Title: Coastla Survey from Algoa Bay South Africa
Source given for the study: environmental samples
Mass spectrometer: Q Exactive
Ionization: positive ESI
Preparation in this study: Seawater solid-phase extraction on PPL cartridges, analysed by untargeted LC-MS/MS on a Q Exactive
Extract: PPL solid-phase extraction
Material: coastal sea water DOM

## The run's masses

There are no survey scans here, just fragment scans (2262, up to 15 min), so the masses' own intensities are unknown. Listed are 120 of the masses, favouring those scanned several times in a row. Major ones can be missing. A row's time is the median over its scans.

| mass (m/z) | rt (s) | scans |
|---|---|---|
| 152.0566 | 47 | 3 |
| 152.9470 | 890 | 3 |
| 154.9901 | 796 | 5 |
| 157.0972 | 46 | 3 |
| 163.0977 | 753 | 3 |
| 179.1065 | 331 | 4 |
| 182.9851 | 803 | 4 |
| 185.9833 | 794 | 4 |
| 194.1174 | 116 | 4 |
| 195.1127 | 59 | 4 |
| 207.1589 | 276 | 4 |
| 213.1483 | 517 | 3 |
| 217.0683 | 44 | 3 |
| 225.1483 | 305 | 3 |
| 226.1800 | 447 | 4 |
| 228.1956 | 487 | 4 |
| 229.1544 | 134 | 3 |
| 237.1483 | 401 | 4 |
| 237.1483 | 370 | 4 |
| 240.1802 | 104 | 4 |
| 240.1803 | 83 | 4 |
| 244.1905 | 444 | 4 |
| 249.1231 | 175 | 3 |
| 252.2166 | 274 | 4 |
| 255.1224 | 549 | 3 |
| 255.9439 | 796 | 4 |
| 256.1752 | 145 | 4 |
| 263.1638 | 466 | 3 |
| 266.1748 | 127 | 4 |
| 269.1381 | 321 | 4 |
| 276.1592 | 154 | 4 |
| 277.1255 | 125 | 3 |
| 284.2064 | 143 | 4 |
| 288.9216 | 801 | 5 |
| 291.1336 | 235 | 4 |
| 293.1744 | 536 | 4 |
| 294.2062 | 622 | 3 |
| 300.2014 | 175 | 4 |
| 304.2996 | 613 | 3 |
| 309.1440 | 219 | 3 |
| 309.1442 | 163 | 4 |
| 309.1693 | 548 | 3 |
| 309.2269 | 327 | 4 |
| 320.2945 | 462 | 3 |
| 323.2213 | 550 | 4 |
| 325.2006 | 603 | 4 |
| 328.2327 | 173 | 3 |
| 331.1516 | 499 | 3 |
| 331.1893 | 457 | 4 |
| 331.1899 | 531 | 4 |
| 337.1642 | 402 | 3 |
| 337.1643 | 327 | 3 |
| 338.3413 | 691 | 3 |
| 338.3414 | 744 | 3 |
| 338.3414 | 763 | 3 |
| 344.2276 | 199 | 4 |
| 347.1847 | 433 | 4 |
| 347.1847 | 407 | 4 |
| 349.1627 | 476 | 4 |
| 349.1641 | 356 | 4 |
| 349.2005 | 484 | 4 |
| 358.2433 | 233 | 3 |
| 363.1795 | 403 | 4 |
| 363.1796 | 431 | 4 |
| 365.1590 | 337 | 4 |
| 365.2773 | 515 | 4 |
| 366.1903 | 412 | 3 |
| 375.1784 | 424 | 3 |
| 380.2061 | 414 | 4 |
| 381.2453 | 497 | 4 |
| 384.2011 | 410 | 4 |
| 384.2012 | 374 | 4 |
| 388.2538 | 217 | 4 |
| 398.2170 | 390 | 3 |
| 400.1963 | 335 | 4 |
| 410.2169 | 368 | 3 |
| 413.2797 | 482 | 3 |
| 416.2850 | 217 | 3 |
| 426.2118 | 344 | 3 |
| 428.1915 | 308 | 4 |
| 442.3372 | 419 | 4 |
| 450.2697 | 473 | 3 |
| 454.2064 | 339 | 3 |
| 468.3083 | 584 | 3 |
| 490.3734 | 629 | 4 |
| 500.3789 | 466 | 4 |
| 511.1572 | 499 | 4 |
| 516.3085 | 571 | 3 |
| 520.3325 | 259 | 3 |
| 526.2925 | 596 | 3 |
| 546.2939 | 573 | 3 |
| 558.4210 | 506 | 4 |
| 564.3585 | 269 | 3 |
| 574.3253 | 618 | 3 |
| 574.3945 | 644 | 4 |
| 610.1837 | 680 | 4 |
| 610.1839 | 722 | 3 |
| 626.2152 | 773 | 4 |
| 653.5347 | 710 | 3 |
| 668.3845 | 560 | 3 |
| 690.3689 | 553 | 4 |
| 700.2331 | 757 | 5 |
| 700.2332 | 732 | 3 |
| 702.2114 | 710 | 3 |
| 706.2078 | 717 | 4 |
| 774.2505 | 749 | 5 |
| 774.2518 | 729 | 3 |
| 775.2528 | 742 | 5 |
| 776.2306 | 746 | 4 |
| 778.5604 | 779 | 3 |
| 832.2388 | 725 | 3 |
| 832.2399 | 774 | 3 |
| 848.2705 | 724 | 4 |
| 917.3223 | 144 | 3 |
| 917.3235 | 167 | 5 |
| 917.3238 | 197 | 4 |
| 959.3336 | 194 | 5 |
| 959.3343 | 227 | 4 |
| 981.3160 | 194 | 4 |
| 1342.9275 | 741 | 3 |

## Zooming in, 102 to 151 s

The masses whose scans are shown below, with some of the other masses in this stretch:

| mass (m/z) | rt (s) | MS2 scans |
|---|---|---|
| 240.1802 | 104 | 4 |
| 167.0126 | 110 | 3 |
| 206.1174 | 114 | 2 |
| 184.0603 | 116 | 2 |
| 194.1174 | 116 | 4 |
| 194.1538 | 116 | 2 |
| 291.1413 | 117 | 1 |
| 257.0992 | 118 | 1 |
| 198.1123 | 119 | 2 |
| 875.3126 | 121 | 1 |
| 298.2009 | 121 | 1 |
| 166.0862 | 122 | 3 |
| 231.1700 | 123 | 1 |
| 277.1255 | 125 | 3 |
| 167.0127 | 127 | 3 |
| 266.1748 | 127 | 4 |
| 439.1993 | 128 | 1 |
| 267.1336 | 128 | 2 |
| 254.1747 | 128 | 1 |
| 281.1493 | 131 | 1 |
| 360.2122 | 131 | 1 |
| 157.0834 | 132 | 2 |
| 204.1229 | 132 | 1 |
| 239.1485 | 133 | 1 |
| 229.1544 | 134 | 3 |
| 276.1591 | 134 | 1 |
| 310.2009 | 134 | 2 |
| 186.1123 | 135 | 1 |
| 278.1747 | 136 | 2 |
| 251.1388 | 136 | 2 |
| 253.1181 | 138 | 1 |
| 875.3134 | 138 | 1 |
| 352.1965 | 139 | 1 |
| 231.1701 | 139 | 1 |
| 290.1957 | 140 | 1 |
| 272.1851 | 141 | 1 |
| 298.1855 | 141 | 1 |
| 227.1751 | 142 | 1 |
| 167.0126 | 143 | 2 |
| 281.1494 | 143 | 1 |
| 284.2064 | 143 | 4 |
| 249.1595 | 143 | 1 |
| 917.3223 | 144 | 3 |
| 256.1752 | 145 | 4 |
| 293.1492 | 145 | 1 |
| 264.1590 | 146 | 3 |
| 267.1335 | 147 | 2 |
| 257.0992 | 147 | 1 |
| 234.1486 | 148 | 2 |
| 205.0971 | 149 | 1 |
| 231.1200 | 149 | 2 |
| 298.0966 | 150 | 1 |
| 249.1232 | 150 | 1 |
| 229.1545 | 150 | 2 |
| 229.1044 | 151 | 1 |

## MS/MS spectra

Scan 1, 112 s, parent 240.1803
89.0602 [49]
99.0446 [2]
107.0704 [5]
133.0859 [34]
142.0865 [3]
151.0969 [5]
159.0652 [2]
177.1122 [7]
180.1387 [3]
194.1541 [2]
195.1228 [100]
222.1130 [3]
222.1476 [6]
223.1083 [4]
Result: Ion C10H26NO5+, likely [M+NH4]+ of C10H22O5; structure open.
Chance of each structure for C10H22O5 [M+NH4]+: 3,6,9,12-Tetraoxatetradecan-1-ol, CCOCCOCCOCCOCCO: 0.43 | not listed: 0.57
Fragment ions: 195.1228: C8H19O5+ | 177.1122: C8H17O4+ | 151.0969: C6H15O4+ | 107.0704: C4H11O3+ | 89.0602: C4H9O2+

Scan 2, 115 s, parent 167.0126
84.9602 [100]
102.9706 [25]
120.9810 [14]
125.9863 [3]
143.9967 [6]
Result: Reads as inorganic or metal-containing ion.

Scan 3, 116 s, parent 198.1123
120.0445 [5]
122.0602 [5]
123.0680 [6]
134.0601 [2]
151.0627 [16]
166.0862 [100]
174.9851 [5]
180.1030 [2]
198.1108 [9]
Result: Ion C10H16NO3+, likely [M+H]+ of C10H15NO3; structure open.
Fragment ions: 198.1108: precursor | 166.0862: C9H12NO2+ | 151.0627: C8H9NO2+• | 122.0602: C7H8NO+ | 120.0445: C7H6NO+

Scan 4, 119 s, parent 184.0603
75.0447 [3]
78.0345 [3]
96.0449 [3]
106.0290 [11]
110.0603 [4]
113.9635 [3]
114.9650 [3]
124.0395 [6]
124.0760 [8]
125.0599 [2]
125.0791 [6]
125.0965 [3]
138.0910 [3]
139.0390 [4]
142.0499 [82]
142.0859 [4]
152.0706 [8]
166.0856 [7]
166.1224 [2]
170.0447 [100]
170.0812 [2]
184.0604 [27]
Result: Ion C8H10NO4+, likely [M+H]+ of C8H9NO4; structure open.
Chance of each structure for C8H9NO4 [M+H]+: methyl 5-(dihydroxymethyl)pyridine-2-carboxylate, COC(=O)c1ccc(C(O)O)cn1: 0.16 | not listed: 0.84
Fragment ions: 184.0604: precursor | 170.0447: C7H8NO4+ | 142.0499: C6H8NO3+ | 139.0390: C7H7O3+ | 124.0395: C6H6NO2+ | 110.0603: C6H8NO+ | 106.0290: C6H4NO+

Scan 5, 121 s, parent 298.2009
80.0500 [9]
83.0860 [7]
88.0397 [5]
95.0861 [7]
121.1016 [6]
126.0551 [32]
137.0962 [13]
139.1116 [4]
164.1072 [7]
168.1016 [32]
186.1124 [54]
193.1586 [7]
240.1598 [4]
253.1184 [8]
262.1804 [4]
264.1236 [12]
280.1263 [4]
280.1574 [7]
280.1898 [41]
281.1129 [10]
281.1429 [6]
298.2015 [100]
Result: Composition C16H28NO4+; not identified further.
Fragment ions: 298.2015: precursor | 262.1804: C16H24NO2+ | 240.1598: C13H22NO3+ | 193.1586: C13H21O+ | 186.1124: C9H16NO3+ | 168.1016: C9H14NO2+ | 164.1072: C10H14NO+ | 139.1116: C9H15O+ | 137.0962: C9H13O+ | 126.0551: C6H8NO2+ | 121.1016: C9H13+ | 95.0861: C7H11+ | 88.0397: C3H6NO2+ | 83.0860: C6H11+ | 80.0500: C5H6N+

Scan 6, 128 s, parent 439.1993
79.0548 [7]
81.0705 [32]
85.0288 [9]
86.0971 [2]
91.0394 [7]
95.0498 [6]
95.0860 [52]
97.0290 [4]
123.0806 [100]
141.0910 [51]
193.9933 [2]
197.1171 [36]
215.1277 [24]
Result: Small ions: 141.0910 C8H13O2+, 123.0806 C8H11O+, 95.0860 C7H11+, 95.0498 C6H7O+, 91.0394 C3H7O3+, 85.0288 C4H5O2+, 81.0705 C6H9+, 79.0548 C6H7+. Ranked ion formulas (unconfirmed): C22H32ClN2O5+, score 0.17. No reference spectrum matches.

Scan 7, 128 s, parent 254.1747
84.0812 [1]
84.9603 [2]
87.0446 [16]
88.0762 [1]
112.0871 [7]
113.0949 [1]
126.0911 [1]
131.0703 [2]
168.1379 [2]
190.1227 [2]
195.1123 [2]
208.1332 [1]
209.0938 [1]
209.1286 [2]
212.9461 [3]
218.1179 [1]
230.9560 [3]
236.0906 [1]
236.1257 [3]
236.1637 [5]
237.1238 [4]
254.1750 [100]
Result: Composition C14H24NO3+; not identified further.

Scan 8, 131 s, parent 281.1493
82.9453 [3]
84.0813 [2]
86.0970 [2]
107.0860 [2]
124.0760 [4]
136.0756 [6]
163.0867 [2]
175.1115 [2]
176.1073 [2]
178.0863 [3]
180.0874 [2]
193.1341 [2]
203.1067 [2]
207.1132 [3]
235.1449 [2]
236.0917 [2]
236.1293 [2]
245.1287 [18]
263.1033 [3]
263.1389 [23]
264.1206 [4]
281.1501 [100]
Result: Ion C14H21N2O4+, likely [M+H]+ of C14H20N2O4; structure open. This scan alone may not settle the call.
Fragment ions: 281.1501: precursor | 263.1389: C14H19N2O3+ | 245.1287: C14H17N2O2+ | 236.1293: C13H18NO3+ | 236.0917: C12H14NO4+ | 235.1449: C13H19N2O2+ | 207.1132: C11H15N2O2+ | 203.1067: C13H15O2+ | 193.1341: C11H17N2O+ | 178.0863: C10H12NO2+ | 176.1073: C11H14NO+ | 175.1115: C12H15O+ | 163.0867: C9H11N2O+ | 136.0756: C8H10NO+ | 124.0760: C7H10NO+ | 107.0860: C8H11+ | 86.0970: C5H12N+ | 84.0813: C5H10N+

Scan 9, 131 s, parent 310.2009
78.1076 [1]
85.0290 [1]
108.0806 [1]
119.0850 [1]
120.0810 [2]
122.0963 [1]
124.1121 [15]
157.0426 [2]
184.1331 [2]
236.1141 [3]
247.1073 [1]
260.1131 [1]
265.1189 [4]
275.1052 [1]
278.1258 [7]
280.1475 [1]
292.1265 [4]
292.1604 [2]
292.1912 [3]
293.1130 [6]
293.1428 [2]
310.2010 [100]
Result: Composition C17H28NO4+; not identified further.

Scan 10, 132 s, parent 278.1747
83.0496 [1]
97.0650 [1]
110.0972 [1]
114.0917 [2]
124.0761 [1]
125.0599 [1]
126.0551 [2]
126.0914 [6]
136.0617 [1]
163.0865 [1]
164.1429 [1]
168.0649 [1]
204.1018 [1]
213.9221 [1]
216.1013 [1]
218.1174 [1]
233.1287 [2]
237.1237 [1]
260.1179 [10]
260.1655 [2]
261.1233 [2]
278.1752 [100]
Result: Ion formula probably C16H24NO3+.

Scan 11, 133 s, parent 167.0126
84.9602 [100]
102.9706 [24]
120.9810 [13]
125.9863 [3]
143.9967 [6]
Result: Reads as inorganic or metal-containing ion.

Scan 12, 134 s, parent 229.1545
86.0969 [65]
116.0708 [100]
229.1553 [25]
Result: [M+H]+ of C11H20N2O3; a weak lead is H-Ile-Pro-OH, CCC(C)C(N)C(=O)N1CCCC1C(=O)O or something close to it.
Chance of each structure for C11H20N2O3 [M+H]+: H-Ile-Pro-OH, CCC(C)C(N)C(=O)N1CCCC1C(=O)O: 0.18 | Leucylproline, CC(C)CC(N)C(=O)N1CCCC1C(=O)O: 0.14 | not listed: 0.68
Fragment ions: 229.1553: precursor | 116.0708: C5H10NO2+ | 86.0969: C5H12N+

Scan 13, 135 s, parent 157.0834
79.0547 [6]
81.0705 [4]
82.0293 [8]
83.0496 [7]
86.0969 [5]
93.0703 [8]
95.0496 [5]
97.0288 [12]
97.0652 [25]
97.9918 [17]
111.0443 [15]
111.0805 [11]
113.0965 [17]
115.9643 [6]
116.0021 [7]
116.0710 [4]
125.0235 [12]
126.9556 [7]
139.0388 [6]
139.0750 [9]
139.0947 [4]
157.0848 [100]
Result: Small ions: 116.0710 C5H10NO2+, 111.0443 C6H7O2+, 97.0288 C5H5O2+, 83.0496 C5H7O+, 82.0293 C4H4NO+. No confident formula. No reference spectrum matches.

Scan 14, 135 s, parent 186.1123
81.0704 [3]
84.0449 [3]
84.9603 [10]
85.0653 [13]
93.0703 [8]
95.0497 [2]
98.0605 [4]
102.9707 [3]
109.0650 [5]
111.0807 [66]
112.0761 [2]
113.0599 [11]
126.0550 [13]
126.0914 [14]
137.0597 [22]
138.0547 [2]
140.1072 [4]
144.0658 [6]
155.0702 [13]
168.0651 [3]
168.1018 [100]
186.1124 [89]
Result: Composition C9H16NO3+; not identified further.
Fragment ions: 186.1124: precursor | 168.1018: C9H14NO2+ | 155.0702: C8H11O3+ | 144.0658: C6H10NO3+ | 137.0597: C8H9O2+ | 126.0914: C7H12NO+ | 126.0550: C6H8NO2+ | 113.0599: C6H9O2+ | 111.0807: C7H11O+ | 109.0650: C7H9O+ | 98.0605: C5H8NO+ | 93.0703: C7H9+ | 85.0653: C5H9O+

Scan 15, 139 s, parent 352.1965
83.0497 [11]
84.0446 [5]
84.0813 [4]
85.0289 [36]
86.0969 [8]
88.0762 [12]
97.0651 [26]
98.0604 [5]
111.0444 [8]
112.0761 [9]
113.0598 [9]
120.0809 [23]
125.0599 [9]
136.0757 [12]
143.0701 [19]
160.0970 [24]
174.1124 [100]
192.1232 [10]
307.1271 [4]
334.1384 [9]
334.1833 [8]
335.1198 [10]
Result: Ion formula probably C15H30NO8+.
Fragment ions: 192.1232: C8H18NO4+ | 174.1124: C8H16NO3+ | 160.0970: C7H14NO3+ | 143.0701: C7H11O3+ | 136.0757: C8H10NO+ | 125.0599: C7H9O2+ | 120.0809: C8H10N+ | 113.0598: C6H9O2+ | 112.0761: C6H10NO+ | 111.0444: C6H7O2+ | 98.0604: C5H8NO+ | 97.0651: C6H9O+ | 88.0762: C4H10NO+ | 86.0969: C5H12N+ | 85.0289: C4H5O2+ | 84.0813: C5H10N+ | 84.0446: C4H6NO+ | 83.0497: C5H7O+

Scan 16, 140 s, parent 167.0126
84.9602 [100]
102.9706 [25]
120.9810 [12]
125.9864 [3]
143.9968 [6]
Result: Reads as inorganic or metal-containing ion.

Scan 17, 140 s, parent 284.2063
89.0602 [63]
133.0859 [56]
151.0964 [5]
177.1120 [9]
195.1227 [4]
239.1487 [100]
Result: Tentatively 3,6,9,12,15-Pentaoxaheptadecan-1-ol, CCOCCOCCOCCOCCOCCO (C12H26O6, [M+NH4]+). Class: Organooxygen compounds.
Chance of each structure for C12H26O6 [M+NH4]+: 3,6,9,12,15-Pentaoxaheptadecan-1-ol, CCOCCOCCOCCOCCOCCO: 0.55 | not listed: 0.45
Fragment ions: 239.1487: C10H23O6+ | 151.0964: C6H15O4+ | 133.0859: C6H13O3+ | 89.0602: C4H9O2+

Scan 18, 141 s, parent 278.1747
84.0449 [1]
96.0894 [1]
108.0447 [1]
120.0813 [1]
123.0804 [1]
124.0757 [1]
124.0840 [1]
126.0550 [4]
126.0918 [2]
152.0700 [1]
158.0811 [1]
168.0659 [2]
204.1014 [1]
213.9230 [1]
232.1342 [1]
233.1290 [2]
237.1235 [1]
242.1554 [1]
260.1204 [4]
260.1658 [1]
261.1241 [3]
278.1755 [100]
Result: Ion C16H24NO3+, likely [M+H]+ of C16H23NO3; structure open.
Fragment ions: 278.1755: precursor | 260.1658: C16H22NO2+ | 242.1554: C16H20NO+ | 232.1342: C14H18NO2+ | 168.0659: C8H10NO3+ | 158.0811: C7H12NO3+ | 126.0918: C7H12NO+ | 126.0550: C6H8NO2+ | 124.0757: C7H10NO+ | 123.0804: C8H11O+ | 120.0813: C8H10N+ | 108.0447: C6H6NO+ | 84.0449: C4H6NO+

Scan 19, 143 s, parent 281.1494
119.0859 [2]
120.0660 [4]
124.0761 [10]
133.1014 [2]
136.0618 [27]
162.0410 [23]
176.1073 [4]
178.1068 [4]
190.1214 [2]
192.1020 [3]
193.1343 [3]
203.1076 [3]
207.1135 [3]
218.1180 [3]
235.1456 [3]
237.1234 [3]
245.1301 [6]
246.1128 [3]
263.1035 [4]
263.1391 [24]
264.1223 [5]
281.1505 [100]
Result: Ion formula probably C14H21N2O4+.
Fragment ions: 281.1505: precursor | 263.1391: C14H19N2O3+ | 246.1128: C14H16NO3+ | 245.1301: C14H17N2O2+ | 237.1234: C12H17N2O3+ | 235.1456: C13H19N2O2+ | 218.1180: C13H16NO2+ | 207.1135: C11H15N2O2+ | 203.1076: C13H15O2+ | 193.1343: C11H17N2O+ | 192.1020: C11H14NO2+ | 176.1073: C11H14NO+ | 133.1014: C10H13+ | 124.0761: C7H10NO+ | 120.0660: C4H10NO3+ | 119.0859: C9H11+

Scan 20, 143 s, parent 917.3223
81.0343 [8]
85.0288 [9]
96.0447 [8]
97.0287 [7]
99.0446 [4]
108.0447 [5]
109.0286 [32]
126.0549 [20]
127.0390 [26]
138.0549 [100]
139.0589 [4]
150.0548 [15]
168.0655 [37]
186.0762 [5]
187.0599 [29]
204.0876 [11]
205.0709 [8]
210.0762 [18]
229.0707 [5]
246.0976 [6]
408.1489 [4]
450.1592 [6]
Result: Ion formula probably C36H57N2O25+.
Fragment ions: 246.0976: C10H16NO6+ | 229.0707: C10H13O6+ | 210.0762: C10H12NO4+ | 205.0709: C8H13O6+ | 204.0876: C8H14NO5+ | 187.0599: C8H11O5+ | 186.0762: C8H12NO4+ | 168.0655: C8H10NO3+ | 150.0548: C8H8NO2+ | 138.0549: C7H8NO2+ | 127.0390: C6H7O3+ | 126.0549: C6H8NO2+ | 109.0286: C6H5O2+ | 108.0447: C6H6NO+ | 99.0446: C5H7O2+ | 97.0287: C5H5O2+ | 96.0447: C5H6NO+ | 85.0288: C4H5O2+ | 81.0343: C5H5O+

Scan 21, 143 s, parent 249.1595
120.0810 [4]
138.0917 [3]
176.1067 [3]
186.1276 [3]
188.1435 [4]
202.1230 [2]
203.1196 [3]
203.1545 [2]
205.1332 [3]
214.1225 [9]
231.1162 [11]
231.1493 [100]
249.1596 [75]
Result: Ion C14H21N2O2+, likely [M+H]+ of C14H20N2O2; structure open.
Fragment ions: 249.1596: precursor | 231.1493: C14H19N2O+ | 214.1225: C14H16NO+ | 120.0810: C8H10N+

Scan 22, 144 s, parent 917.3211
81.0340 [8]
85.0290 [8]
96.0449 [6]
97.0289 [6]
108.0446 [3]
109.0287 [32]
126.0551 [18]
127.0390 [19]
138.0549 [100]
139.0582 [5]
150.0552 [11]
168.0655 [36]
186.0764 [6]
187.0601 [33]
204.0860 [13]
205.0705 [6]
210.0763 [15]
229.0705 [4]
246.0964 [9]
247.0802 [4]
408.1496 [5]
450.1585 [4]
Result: Ion formula probably C36H57N2O25+.
Fragment ions: 210.0763: C10H12NO4+ | 205.0705: C8H13O6+ | 187.0601: C8H11O5+ | 186.0764: C8H12NO4+ | 168.0655: C8H10NO3+ | 150.0552: C8H8NO2+ | 138.0549: C7H8NO2+ | 127.0390: C6H7O3+ | 126.0551: C6H8NO2+ | 109.0287: C6H5O2+ | 97.0289: C5H5O2+ | 96.0449: C5H6NO+ | 85.0290: C4H5O2+ | 81.0340: C5H5O+

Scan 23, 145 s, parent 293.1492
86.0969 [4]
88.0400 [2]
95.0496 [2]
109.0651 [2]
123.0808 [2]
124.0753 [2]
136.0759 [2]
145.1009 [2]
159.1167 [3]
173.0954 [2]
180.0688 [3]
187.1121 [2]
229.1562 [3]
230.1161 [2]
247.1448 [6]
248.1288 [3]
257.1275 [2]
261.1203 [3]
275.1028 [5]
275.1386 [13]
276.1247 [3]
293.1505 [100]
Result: Ion C15H21N2O4+, likely [M+H]+ of C15H20N2O4; structure open.
Chance of each structure for C15H20N2O4 [M+H]+: Epiderstatin, CC1CC(C)C(O)=NC1=CC(=O)CC1CC(=O)N=C(O)C1: 0.19 | Bripiodionen, CC(C)C1OC(=C2C(=O)C(CC(N)=O)N=C2O)C=CC1C: 0.12 | CC1CC(C)C(O)=C(C(=N)CC2CC(=O)NC(=O)C2)C1=O: 0.04 | CC1(C)CC(=O)C(C(=N)CC2CC(=O)NC(=O)C2)=C(O)C1: 0.04 | not listed: 0.61
Fragment ions: 293.1505: precursor | 276.1247: C15H18NO4+ | 248.1288: C14H18NO3+ | 247.1448: C14H19N2O2+ | 187.1121: C13H15O+ | 180.0688: C12H8N2+• | 159.1167: C12H15+ | 145.1009: C11H13+ | 136.0759: C8H10NO+ | 124.0753: C7H10NO+ | 123.0808: C8H11O+ | 109.0651: C7H9O+ | 95.0496: C6H7O+ | 88.0400: C3H6NO2+ | 86.0969: C5H12N+

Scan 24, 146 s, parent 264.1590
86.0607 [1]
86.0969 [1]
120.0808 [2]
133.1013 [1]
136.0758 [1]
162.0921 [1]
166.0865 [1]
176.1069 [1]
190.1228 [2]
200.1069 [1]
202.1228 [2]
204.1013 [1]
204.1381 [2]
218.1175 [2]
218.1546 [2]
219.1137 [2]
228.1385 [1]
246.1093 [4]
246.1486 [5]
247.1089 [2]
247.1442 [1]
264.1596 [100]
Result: Ion C15H22NO3+, likely [M+H]+ of C15H21NO3; structure open.
Chance of each structure for C15H21NO3 [M+H]+: Huperzine R, CC1CC(=O)N2CCCC3=C(C1)C(=O)OC3CCC2: 0.06 | CC(C)C1=C(O)C(=O)C2(C)C3CCC2C1C(O)=NC3: 0.04 | not listed: 0.90
Fragment ions: 264.1596: precursor | 246.1486: C15H20NO2+ | 228.1385: C15H18NO+ | 218.1546: C14H20NO+ | 218.1175: C13H16NO2+ | 204.1381: C13H18NO+ | 202.1228: C13H16NO+ | 200.1069: C13H14NO+ | 190.1228: C12H16NO+ | 176.1069: C11H14NO+ | 166.0865: C9H12NO2+ | 162.0921: C10H12NO+ | 136.0758: C8H10NO+ | 133.1013: C10H13+ | 120.0808: C8H10N+ | 86.0969: C5H12N+ | 86.0607: C4H8NO+

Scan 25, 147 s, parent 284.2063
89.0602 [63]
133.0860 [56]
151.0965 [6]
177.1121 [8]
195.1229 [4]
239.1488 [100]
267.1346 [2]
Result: Tentatively 3,6,9,12,15-Pentaoxaheptadecan-1-ol, CCOCCOCCOCCOCCOCCO (C12H26O6, [M+NH4]+).
Chance of each structure for C12H26O6 [M+NH4]+: 3,6,9,12,15-Pentaoxaheptadecan-1-ol, CCOCCOCCOCCOCCOCCO: 0.55 | not listed: 0.45
Fragment ions: 239.1488: C10H23O6+ | 195.1229: C8H19O5+ | 151.0965: C6H15O4+ | 133.0860: C6H13O3+ | 89.0602: C4H9O2+

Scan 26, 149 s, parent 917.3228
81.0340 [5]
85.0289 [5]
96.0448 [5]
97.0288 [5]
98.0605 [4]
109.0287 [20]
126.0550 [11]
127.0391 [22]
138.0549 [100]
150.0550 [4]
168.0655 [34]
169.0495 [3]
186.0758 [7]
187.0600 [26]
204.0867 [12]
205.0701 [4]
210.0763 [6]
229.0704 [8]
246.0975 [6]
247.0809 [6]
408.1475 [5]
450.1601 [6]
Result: Ion formula probably C36H57N2O25+.
Fragment ions: 246.0975: C10H16NO6+ | 229.0704: C10H13O6+ | 210.0763: C10H12NO4+ | 204.0867: C8H14NO5+ | 187.0600: C8H11O5+ | 186.0758: C8H12NO4+ | 168.0655: C8H10NO3+ | 150.0550: C8H8NO2+ | 138.0549: C7H8NO2+ | 127.0391: C6H7O3+ | 126.0550: C6H8NO2+ | 109.0287: C6H5O2+ | 97.0288: C5H5O2+ | 96.0448: C5H6NO+ | 85.0289: C4H5O2+ | 81.0340: C5H5O+

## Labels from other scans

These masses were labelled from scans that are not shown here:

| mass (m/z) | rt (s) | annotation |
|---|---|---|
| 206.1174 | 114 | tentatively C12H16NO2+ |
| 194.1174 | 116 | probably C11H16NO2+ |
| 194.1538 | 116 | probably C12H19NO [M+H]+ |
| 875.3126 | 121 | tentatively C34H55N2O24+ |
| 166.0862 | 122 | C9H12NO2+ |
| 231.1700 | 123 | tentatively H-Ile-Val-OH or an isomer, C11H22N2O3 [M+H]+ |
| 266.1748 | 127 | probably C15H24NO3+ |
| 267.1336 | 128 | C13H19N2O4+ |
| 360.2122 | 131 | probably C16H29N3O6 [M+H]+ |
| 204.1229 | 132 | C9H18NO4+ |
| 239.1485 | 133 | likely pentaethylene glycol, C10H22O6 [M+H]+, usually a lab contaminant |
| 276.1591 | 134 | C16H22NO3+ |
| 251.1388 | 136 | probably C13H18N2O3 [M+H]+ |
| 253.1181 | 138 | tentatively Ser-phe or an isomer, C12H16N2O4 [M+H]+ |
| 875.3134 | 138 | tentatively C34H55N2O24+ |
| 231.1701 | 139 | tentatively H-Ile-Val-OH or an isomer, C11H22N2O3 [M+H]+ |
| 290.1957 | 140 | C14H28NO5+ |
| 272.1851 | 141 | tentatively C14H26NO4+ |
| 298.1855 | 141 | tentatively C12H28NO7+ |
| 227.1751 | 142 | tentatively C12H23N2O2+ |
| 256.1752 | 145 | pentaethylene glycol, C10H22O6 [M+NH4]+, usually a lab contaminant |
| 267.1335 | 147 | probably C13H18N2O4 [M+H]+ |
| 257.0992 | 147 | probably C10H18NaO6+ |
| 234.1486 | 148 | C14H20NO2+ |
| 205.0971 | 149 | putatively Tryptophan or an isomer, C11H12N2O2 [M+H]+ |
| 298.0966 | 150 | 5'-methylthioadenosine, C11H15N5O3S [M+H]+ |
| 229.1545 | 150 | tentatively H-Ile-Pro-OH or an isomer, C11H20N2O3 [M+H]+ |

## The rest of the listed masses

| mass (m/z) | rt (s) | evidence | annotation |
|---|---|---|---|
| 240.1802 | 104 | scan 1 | probably C10H22O5 [M+NH4]+ |
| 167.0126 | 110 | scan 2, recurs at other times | probably an inorganic or metal-containing ion (perhaps background, or a peak's tail) |
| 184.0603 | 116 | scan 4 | probably C8H9NO4 [M+H]+ |
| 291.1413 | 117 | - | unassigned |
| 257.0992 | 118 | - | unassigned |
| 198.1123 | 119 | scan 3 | probably C10H15NO3 [M+H]+ |
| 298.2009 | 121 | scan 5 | C16H28NO4+ |
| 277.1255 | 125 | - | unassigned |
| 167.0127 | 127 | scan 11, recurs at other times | probably an inorganic or metal-containing ion (perhaps background, or a peak's tail) |
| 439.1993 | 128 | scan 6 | unassigned |
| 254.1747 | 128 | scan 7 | probably C14H24NO3+ |
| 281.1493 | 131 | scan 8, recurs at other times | probably C14H20N2O4 [M+H]+ (perhaps background, or a peak's tail) |
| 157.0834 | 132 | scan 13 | unassigned |
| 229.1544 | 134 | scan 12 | tentatively H-Ile-Pro-OH or an isomer, C11H20N2O3 [M+H]+ |
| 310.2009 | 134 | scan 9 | probably C17H28NO4+ |
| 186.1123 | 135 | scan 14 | C9H16NO3+ |
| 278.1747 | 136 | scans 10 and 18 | probably C16H23NO3 [M+H]+ |
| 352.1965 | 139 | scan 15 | tentatively C15H30NO8+ |
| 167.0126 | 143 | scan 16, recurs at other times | probably an inorganic or metal-containing ion (perhaps background, or a peak's tail) |
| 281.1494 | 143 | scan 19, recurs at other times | tentatively C14H21N2O4+ (perhaps background, or a peak's tail) |
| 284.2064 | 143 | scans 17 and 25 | tentatively 3,6,9,12,15-Pentaoxaheptadecan-1-ol, C12H26O6 [M+NH4]+, usually a lab contaminant |
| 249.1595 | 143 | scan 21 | probably C14H20N2O2 [M+H]+ |
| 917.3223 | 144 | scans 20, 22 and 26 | tentatively C36H57N2O25+ |
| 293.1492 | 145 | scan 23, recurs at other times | probably C15H20N2O4 [M+H]+ (perhaps background, or a peak's tail) |
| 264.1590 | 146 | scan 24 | probably C15H21NO3 [M+H]+ |
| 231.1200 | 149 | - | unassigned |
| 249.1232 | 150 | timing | probably [M+H-H2O]+ of the molecule that gives 267.1335 (C13H18N2O4) |
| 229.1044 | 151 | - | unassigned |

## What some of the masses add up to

- At 147 s, 2 masses probably come from one molecule, C13H18N2O4: 267.1335 [M+H]+ and 249.1232 [M+H-H2O]+.